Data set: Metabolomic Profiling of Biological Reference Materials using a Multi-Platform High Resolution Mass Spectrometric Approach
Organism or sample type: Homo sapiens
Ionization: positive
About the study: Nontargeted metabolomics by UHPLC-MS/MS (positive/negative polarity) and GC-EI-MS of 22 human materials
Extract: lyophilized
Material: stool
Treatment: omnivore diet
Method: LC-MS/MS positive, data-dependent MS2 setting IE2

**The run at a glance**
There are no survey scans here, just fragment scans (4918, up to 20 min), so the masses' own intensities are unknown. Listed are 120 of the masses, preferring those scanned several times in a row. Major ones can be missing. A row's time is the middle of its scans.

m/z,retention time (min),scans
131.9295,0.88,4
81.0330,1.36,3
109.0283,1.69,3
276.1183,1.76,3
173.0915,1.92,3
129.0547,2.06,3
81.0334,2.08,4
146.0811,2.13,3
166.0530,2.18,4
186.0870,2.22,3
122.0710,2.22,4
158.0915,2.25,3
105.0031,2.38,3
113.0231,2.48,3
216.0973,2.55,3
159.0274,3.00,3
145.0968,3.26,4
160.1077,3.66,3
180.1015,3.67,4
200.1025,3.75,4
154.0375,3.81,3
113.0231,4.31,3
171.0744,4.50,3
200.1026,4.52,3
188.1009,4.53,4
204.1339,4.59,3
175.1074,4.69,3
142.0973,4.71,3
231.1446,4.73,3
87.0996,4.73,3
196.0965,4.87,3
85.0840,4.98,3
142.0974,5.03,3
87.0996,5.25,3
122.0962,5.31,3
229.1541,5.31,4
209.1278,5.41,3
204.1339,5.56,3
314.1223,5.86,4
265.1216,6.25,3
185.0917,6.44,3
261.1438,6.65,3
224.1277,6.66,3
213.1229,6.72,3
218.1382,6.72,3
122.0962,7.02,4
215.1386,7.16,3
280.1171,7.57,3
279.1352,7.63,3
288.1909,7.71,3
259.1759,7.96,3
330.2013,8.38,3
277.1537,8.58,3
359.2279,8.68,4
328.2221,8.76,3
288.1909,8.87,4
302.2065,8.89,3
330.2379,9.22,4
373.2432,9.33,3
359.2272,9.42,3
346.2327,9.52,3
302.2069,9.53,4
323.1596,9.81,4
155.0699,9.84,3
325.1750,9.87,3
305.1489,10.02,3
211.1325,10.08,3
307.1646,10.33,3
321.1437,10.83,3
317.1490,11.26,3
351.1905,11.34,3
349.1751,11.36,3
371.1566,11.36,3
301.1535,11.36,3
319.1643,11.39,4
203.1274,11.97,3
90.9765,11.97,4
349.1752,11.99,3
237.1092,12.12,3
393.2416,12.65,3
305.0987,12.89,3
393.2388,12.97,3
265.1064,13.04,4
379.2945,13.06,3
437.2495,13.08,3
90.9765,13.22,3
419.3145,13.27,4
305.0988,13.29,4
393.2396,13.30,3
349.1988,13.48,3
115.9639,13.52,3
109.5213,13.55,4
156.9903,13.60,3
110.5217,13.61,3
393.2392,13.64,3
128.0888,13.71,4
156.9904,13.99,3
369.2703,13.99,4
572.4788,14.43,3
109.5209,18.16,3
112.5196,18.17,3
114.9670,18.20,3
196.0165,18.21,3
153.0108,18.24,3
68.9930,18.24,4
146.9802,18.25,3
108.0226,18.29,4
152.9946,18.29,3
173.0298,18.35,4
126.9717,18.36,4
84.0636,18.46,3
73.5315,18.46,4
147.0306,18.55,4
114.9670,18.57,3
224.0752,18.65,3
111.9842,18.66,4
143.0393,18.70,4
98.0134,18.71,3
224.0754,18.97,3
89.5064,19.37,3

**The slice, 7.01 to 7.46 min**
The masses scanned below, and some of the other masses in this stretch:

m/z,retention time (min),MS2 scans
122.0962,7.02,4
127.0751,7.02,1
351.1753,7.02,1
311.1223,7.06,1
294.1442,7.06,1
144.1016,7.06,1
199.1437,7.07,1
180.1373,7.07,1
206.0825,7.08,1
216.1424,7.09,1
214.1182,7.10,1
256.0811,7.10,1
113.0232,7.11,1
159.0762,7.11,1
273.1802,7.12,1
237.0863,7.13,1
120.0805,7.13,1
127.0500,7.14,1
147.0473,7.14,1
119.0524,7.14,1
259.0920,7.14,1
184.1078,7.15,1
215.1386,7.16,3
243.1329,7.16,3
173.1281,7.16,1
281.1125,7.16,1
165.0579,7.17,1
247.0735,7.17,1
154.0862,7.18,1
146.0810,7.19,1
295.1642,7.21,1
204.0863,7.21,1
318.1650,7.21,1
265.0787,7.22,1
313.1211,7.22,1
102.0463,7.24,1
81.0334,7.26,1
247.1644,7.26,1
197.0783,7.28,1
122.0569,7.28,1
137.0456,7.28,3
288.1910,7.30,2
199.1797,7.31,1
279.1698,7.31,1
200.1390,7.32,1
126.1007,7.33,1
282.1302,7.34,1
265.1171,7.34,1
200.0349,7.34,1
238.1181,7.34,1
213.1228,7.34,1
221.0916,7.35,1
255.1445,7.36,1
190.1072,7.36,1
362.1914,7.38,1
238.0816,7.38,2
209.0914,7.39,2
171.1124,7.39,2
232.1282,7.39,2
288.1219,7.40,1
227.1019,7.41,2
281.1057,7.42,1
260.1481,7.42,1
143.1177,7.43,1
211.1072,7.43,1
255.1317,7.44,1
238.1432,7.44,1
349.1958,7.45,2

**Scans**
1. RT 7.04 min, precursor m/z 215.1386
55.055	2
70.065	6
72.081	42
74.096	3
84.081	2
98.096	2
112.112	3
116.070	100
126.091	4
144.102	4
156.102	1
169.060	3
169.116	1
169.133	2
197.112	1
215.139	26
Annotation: Level 2: Valylproline | C10H18N2O3 | [M+H]+ | CC(C)C(N)C(=O)N1CCCC1C(=O)O. Belongs to Organic acids and derivatives / Carboxylic acids and derivatives.
Annotated peaks:
- 55.055: C4H7+
- 70.065: C4H8N+ pyrrolinium (proline/pyrrolidine immonium)
- 72.081: C4H10N+ valine immonium
- 84.081: C5H10N+
- 116.070: C5H10NO2+
- 215.139: C10H19N2O3+ precursor

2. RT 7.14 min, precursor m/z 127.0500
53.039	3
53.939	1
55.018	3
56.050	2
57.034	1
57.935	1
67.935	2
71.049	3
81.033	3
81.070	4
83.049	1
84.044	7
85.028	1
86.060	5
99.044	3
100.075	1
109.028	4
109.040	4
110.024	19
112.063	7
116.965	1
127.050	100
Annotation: Composition C5H7N2O2+; not identified further. Likely class: Diazines. May be an in-source fragment.
Annotated peaks:
- 53.039: C4H5+
- 55.018: C3H3O+
- 56.050: C3H6N+
- 57.034: C3H5O+
- 71.049: C4H7O+
- 84.044: C4H6NO+
- 85.028: C4H5O2+
- 109.040: C5H5N2O+
- 110.024: C5H4NO2+
- 127.050: C5H7N2O2+ precursor

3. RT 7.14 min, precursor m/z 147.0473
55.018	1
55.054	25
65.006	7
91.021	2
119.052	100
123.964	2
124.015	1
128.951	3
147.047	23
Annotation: Composition C6H11O2S+; not identified further.
Annotated peaks:
- 55.054: C4H7+
- 65.006: CH5OS+
- 119.052: C5H11OS+
- 147.047: C6H11O2S+ precursor

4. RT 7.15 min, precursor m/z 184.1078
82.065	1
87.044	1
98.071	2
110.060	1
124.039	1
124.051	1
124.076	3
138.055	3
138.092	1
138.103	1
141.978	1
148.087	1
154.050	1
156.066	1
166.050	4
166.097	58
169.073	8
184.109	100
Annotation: Likely formula C8H13N3O2 ([M+H]+, ion C8H14N3O2+).
Annotated peaks:
- 124.076: C7H10NO+
- 138.055: C7H8NO2+
- 166.097: C8H12N3O+
- 184.109: C8H14N3O2+ precursor

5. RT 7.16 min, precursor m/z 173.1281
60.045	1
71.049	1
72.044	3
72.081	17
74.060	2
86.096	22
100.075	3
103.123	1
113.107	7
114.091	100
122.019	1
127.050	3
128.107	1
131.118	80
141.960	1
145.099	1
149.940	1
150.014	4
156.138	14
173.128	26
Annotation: Level 2: N-(4-acetamidobutyl)acetamide | C8H16N2O2 | [M+H]+ | CC(=O)NCCCCNC(C)=O. Class: Organic acids and derivatives / Carboxylic acids and derivatives.
Annotated peaks:
- 60.045: C2H6NO+
- 71.049: C4H7O+
- 72.044: C3H6NO+
- 72.081: C4H10N+
- 86.096: C5H12N+
- 100.075: C5H10NO+
- 103.123: C5H15N2+
- 113.107: C6H13N2+
- 114.091: C6H12NO+
- 128.107: C7H14NO+
- 131.118: C6H15N2O+
- 173.128: C8H17N2O2+ precursor

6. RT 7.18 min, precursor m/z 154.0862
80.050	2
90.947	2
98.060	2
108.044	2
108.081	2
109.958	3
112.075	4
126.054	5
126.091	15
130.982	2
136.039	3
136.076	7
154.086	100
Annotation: Composition C8H12NO2+; not identified further.
Annotated peaks:
- 80.050: C5H6N+
- 98.060: C5H8NO+
- 108.044: C6H6NO+
- 108.081: C7H10N+
- 112.075: C6H10NO+
- 126.054: C6H8NO2+
- 126.091: C7H12NO+
- 136.076: C8H10NO+
- 154.086: C8H12NO2+ precursor

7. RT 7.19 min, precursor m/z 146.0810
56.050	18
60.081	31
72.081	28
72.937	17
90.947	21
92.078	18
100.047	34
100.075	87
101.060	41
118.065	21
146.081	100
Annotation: Likely formula C6H11NO3 ([M+H]+, ion C6H12NO3+).
Candidates for C6H11NO3 [M+H]+, with the chance of each:
- N-(2-Carboxymethyl)-morpholine, O=C(O)CN1CCOCC1, p=28%
- none of these, p=72%
Annotated peaks:
- 56.050: C3H6N+
- 60.081: C3H10N+
- 72.081: C4H10N+
- 100.075: C5H10NO+
- 101.060: C5H9O2+
- 146.081: C6H12NO3+ precursor

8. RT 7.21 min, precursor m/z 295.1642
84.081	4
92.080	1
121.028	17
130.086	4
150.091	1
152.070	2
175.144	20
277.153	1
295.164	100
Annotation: Likely formula C15H22N2O4 ([M+H]+, ion C15H23N2O4+).
Annotated peaks:
- 84.081: C5H10N+
- 121.028: C7H5O2+
- 130.086: C6H12NO2+
- 150.091: C9H12NO+
- 152.070: C8H10NO2+
- 175.144: C8H19N2O2+
- 295.164: C15H23N2O4+ precursor

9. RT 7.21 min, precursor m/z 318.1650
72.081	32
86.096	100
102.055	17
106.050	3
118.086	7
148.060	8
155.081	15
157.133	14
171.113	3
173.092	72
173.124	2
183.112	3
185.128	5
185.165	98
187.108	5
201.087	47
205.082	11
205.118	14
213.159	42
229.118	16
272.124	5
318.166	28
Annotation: Likely formula C13H23N3O6 ([M+H]+, ion C13H24N3O6+). Likely class: Polypeptides.
Annotated peaks:
- 72.081: C4H10N+
- 86.096: C5H12N+
- 102.055: C4H8NO2+
- 118.086: C5H12NO2+
- 148.060: C5H10NO4+
- 155.081: C7H11N2O2+
- 157.133: C8H17N2O+
- 173.092: C7H13N2O3+
- 185.128: C9H17N2O2+
- 185.165: C10H21N2O+
- 187.108: C8H15N2O3+
- 201.087: C8H13N2O4+
- 205.082: C7H13N2O5+
- 205.118: C8H17N2O4+
- 213.159: C11H21N2O2+
- 229.118: C10H17N2O4+
- 272.124: C11H18N3O5+
- 318.166: C13H24N3O6+ precursor

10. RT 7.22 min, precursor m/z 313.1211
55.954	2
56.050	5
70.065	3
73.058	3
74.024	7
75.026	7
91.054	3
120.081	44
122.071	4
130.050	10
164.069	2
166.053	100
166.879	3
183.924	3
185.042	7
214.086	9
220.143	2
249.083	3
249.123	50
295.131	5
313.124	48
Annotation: Tentatively CS(=O)CCC(NC(=O)C(N)Cc1ccccc1)C(=O)O or a related isomer (C14H20N2O4S, [M+H]+). Likely class: Carboxylic acids and derivatives.
Annotated peaks:
- 56.050: C3H6N+
- 74.024: C2H4NO2+
- 75.026: C3H7S+
- 120.081: C8H10N+
- 130.050: C5H8NO3+
- 166.053: C5H12NO3S+
- 185.042: C12H9S+
- 214.086: C13H12NO2+
- 249.123: C13H17N2O3+
- 313.124: C14H21N2O4S+ precursor

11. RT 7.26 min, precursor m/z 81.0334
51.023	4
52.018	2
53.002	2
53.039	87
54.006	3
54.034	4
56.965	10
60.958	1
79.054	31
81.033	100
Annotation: Composition C5H5O+; not identified further.
Annotated peaks:
- 51.023: C4H3+
- 53.039: C4H5+
- 81.033: C5H5O+ precursor

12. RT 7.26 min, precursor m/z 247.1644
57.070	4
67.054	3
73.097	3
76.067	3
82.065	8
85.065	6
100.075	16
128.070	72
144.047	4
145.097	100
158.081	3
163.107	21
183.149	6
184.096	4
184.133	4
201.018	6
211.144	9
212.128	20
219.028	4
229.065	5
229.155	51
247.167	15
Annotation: Likely formula C11H22N2O4 ([M+H]+, ion C11H23N2O4+).
Annotated peaks:
- 82.065: C5H8N+
- 85.065: C5H9O+
- 100.075: C5H10NO+
- 128.070: C6H10NO2+
- 145.097: C6H13N2O2+
- 163.107: C6H15N2O3+
- 183.149: C10H19N2O+
- 184.133: C10H18NO2+
- 211.144: C11H19N2O2+
- 212.128: C11H18NO3+
- 229.155: C11H21N2O3+
- 247.167: C11H23N2O4+ precursor

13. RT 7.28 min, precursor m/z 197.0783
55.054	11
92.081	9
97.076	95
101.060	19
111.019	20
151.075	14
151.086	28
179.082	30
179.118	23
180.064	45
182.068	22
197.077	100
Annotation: Fragments with one fitting formula: 151.086 C8H11N2O+, 101.060 C5H9O2+, 55.054 C4H7+. Formula: undetermined. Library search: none.

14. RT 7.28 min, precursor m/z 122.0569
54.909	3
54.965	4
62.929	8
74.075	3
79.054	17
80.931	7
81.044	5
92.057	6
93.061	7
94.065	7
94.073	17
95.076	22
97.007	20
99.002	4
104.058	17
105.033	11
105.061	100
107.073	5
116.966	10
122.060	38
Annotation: Fragments with one fitting formula: 81.044 C4H5N2+. Formula: undetermined. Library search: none.

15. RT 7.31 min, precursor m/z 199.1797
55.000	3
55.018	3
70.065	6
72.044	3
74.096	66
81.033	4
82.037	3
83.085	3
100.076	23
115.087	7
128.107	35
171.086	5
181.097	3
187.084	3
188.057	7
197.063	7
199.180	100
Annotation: Likely formula C11H22N2O ([M+H]+, ion C11H23N2O+). Likely class: Organic carbonic acids and derivatives. This scan alone may not settle the call.
Candidates for C11H22N2O [M+H]+, with the chance of each:
- 3-cyclohexyl-1,1-diethylurea, CCN(CC)C(=O)NC1CCCCC1, p=28%
- 3-(cyclopentylmethyl)-1,1-diethylurea, CCN(CC)C(=O)NCC1CCCC1, p=3%
- none of these, p=69%
Annotated peaks:
- 55.018: C3H3O+
- 70.065: C4H8N+
- 74.096: C4H12N+
- 81.033: C5H5O+
- 83.085: C6H11+
- 100.076: C5H10NO+
- 115.087: C5H11N2O+
- 128.107: C7H14NO+
- 199.180: C11H23N2O+ precursor

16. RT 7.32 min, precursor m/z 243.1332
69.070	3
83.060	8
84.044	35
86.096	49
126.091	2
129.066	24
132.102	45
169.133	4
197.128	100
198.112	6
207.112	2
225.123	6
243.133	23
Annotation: Likely formula C11H18N2O4 ([M+H]+, ion C11H19N2O4+). Likely class: Carboxylic acids and derivatives.
Candidates for C11H18N2O4 [M+H]+, with the chance of each:
- 3-(5-butan-2-yl-3,6-dioxopiperazin-2-yl)propanoic acid, CCC(C)C1NC(=O)C(CCC(=O)O)NC1=O, p=4%
- PyroglutamylIsoleucine, CCC(C)C(NC(=O)C1CCC(=O)N1)C(=O)O, p=4%
- Pyroglutamylleucine, CC(C)CC(NC(=O)C1CCC(=O)N1)C(=O)O, p=4%
- none of these, p=88%
Annotated peaks:
- 83.060: C4H7N2+
- 84.044: C4H6NO+
- 86.096: C5H12N+
- 129.066: C5H9N2O2+
- 132.102: C6H14NO2+
- 169.133: C9H17N2O+
- 197.128: C10H17N2O2+
- 198.112: C10H16NO3+
- 225.123: C11H17N2O3+
- 243.133: C11H19N2O4+ precursor

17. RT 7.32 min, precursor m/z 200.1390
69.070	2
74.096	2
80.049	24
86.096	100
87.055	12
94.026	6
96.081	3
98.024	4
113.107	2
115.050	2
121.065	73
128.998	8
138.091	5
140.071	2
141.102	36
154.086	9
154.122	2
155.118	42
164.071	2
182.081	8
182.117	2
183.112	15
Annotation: Ion formula probably C9H18N3O2+. Likely class: Carboxylic acids and derivatives.
Annotated peaks:
- 80.049: C5H6N+
- 86.096: C5H12N+
- 87.055: C3H7N2O+
- 98.024: C4H4NO2+
- 121.065: C8H9O+
- 138.091: C8H12NO+
- 141.102: C7H13N2O+
- 154.086: C8H12NO2+
- 155.118: C8H15N2O+
- 183.112: C9H15N2O2+

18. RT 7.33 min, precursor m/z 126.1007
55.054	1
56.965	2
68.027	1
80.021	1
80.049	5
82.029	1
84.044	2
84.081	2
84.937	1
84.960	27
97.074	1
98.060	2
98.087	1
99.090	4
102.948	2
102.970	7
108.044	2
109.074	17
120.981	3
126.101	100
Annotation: Neutral losses: NH3 to 109.074, HCN to 99.090. Fragments with one fitting formula: 84.081 C5H10N+, 80.049 C5H6N+. Formula: undetermined. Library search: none.

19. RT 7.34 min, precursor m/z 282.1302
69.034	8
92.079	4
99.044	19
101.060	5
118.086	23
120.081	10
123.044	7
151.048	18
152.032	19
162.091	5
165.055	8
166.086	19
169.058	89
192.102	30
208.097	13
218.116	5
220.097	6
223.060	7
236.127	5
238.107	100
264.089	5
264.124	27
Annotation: Fragments with one fitting formula: 120.081 C8H10N+, 118.086 C5H12NO2+, 101.060 C5H9O2+, 99.044 C5H7O2+, 69.034 C4H5O+. Formula: undetermined. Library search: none.

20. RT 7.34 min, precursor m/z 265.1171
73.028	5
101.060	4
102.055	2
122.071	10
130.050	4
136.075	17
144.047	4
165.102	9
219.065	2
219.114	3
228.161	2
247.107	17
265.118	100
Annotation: Ion formula probably C13H17N2O4+. This scan alone may not settle the call.
Annotated peaks:
- 73.028: C3H5O2+
- 101.060: C5H9O2+
- 102.055: C4H8NO2+
- 130.050: C5H8NO3+
- 136.075: C8H10NO+
- 165.102: C9H13N2O+
- 219.065: C12H11O4+
- 247.107: C13H15N2O3+
- 265.118: C13H17N2O4+ precursor

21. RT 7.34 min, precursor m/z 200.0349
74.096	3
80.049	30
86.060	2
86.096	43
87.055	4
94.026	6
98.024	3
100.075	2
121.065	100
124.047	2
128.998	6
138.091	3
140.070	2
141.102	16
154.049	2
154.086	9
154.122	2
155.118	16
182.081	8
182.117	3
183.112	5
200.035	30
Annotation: Ion formula probably C6H11NNaO3S+. This ion alone may not settle the call. Much of the strong signal is not assigned to this ion.

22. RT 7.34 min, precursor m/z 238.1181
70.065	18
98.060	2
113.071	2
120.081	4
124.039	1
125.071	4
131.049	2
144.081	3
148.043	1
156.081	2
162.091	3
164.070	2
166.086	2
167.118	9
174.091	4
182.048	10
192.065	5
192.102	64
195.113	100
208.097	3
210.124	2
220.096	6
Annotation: Composition C11H16N3O3+; not identified further.
Annotated peaks:
- 70.065: C4H8N+
- 125.071: C6H9N2O+
- 167.118: C9H15N2O+
- 192.065: C10H10NO3+
- 195.113: C10H15N2O2+

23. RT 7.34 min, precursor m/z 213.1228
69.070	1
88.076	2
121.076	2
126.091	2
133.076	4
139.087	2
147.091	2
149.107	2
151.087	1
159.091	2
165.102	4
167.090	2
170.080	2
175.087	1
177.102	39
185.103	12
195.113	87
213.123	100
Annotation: Likely formula C10H16N2O3 ([M+H]+, ion C10H17N2O3+). Likely class: Diazines.
Candidates for C10H16N2O3 [M+H]+, with the chance of each:
- OCCc1cnc(CCO)c(CCO)n1 (in silico), p=15%
- CC(O)c1nc(CCO)cnc1CCO (in silico), p=3%
- none of these, p=82%
Annotated peaks:
- 133.076: C8H9N2+
- 165.102: C9H13N2O+
- 177.102: C10H13N2O+
- 195.113: C10H15N2O2+
- 213.123: C10H17N2O3+ precursor

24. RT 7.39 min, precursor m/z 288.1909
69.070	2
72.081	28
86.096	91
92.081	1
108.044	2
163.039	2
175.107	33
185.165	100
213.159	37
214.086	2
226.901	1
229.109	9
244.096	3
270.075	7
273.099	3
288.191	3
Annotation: Likely formula C13H25N3O4 ([M+H]+, ion C13H26N3O4+). Likely class: Polypeptides.
Candidates for C13H25N3O4 [M+H]+, with the chance of each:
- Ile-Val-Gly, CCC(C)C(N)C(=O)NC(C(=O)NCC(=O)O)C(C)C, p=43%
- Val-Ile-Gly, CCC(C)C(NC(=O)C(N)C(C)C)C(=O)NCC(=O)O, p=4%
- none of these, p=53%
Annotated peaks:
- 72.081: C4H10N+
- 86.096: C5H12N+
- 175.107: C7H15N2O3+
- 185.165: C10H21N2O+
- 213.159: C11H21N2O2+
- 288.191: C13H26N3O4+ precursor

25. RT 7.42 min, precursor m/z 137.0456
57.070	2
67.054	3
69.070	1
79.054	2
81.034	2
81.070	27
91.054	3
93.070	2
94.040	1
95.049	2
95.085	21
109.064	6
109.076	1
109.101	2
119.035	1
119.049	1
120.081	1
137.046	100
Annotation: Likely formula C5H4N4O ([M+H]+, ion C5H5N4O+).

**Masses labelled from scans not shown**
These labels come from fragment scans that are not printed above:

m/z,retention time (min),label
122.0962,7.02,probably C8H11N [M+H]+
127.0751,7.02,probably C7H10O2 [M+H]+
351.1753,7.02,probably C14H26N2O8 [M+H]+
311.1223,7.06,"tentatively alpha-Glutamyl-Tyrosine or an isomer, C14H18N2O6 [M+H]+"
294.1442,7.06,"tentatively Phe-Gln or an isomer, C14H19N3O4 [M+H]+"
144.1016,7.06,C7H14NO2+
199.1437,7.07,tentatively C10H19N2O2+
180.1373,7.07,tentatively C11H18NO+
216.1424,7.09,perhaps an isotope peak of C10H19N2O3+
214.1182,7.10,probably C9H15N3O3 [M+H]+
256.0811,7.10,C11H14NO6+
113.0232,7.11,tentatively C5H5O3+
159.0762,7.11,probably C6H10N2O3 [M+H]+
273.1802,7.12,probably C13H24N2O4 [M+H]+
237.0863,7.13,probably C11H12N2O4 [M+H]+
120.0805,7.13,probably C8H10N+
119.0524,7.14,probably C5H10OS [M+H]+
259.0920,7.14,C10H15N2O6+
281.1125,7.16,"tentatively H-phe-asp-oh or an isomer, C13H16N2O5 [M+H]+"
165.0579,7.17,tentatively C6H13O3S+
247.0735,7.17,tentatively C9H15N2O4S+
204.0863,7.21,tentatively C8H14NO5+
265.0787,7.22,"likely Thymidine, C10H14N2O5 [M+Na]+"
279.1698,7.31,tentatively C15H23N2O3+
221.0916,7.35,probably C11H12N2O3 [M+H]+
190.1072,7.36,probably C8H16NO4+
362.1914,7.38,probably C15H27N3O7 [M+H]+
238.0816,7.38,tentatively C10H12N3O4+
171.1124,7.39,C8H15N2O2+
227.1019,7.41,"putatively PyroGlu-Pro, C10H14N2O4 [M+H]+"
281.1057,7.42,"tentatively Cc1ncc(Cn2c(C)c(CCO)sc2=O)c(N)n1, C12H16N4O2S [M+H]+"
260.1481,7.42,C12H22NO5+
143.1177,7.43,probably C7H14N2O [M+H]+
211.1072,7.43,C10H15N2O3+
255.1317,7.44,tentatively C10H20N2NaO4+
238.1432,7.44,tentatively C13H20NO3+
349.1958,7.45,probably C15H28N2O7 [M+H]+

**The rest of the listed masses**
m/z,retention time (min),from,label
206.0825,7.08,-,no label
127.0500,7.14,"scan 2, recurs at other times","C5H7N2O2+ (perhaps background, or a peak's tail)"
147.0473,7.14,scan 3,C6H11O2S+
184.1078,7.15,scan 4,probably C8H13N3O2 [M+H]+
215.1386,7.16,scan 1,"putatively Valylproline, C10H18N2O3 [M+H]+"
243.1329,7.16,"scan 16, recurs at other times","probably C11H18N2O4 [M+H]+ (perhaps background, or a peak's tail)"
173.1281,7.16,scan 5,"putatively N-(4-acetamidobutyl)acetamide, C8H16N2O2 [M+H]+"
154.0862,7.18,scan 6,C8H12NO2+
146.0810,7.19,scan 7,probably C6H11NO3 [M+H]+
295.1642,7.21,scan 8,probably C15H22N2O4 [M+H]+
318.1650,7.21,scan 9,probably C13H23N3O6 [M+H]+
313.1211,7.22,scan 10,"tentatively CS(=O)CCC(NC(=O)C(N)Cc1ccccc1)C(=O)O or an isomer, C14H20N2O4S [M+H]+"
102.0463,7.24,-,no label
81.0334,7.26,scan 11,C5H5O+
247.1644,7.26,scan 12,probably C11H22N2O4 [M+H]+
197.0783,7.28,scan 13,no label
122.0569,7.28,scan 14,no label
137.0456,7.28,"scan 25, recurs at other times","probably C5H4N4O [M+H]+ (perhaps background, or a peak's tail)"
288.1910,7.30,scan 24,probably C13H25N3O4 [M+H]+
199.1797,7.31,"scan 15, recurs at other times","probably C11H22N2O [M+H]+ (perhaps background, or a peak's tail)"
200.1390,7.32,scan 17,tentatively C9H18N3O2+
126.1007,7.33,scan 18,no label
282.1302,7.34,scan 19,no label
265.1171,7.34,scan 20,tentatively C13H17N2O4+
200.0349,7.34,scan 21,tentatively C6H11NNaO3S+ (the spectrum may be mixed)
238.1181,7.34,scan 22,C11H16N3O3+
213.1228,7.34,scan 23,probably C10H16N2O3 [M+H]+
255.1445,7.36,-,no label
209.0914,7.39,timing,probably [M+H-H2O]+ of the molecule that gives 227.1019 (putatively PyroGlu-Pro)
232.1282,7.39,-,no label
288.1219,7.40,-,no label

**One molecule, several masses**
- At 7.41 min, 2 masses probably come from one molecule, putatively PyroGlu-Pro (C10H14N2O4): 227.1019 [M+H]+ and 209.0914 [M+H-H2O]+.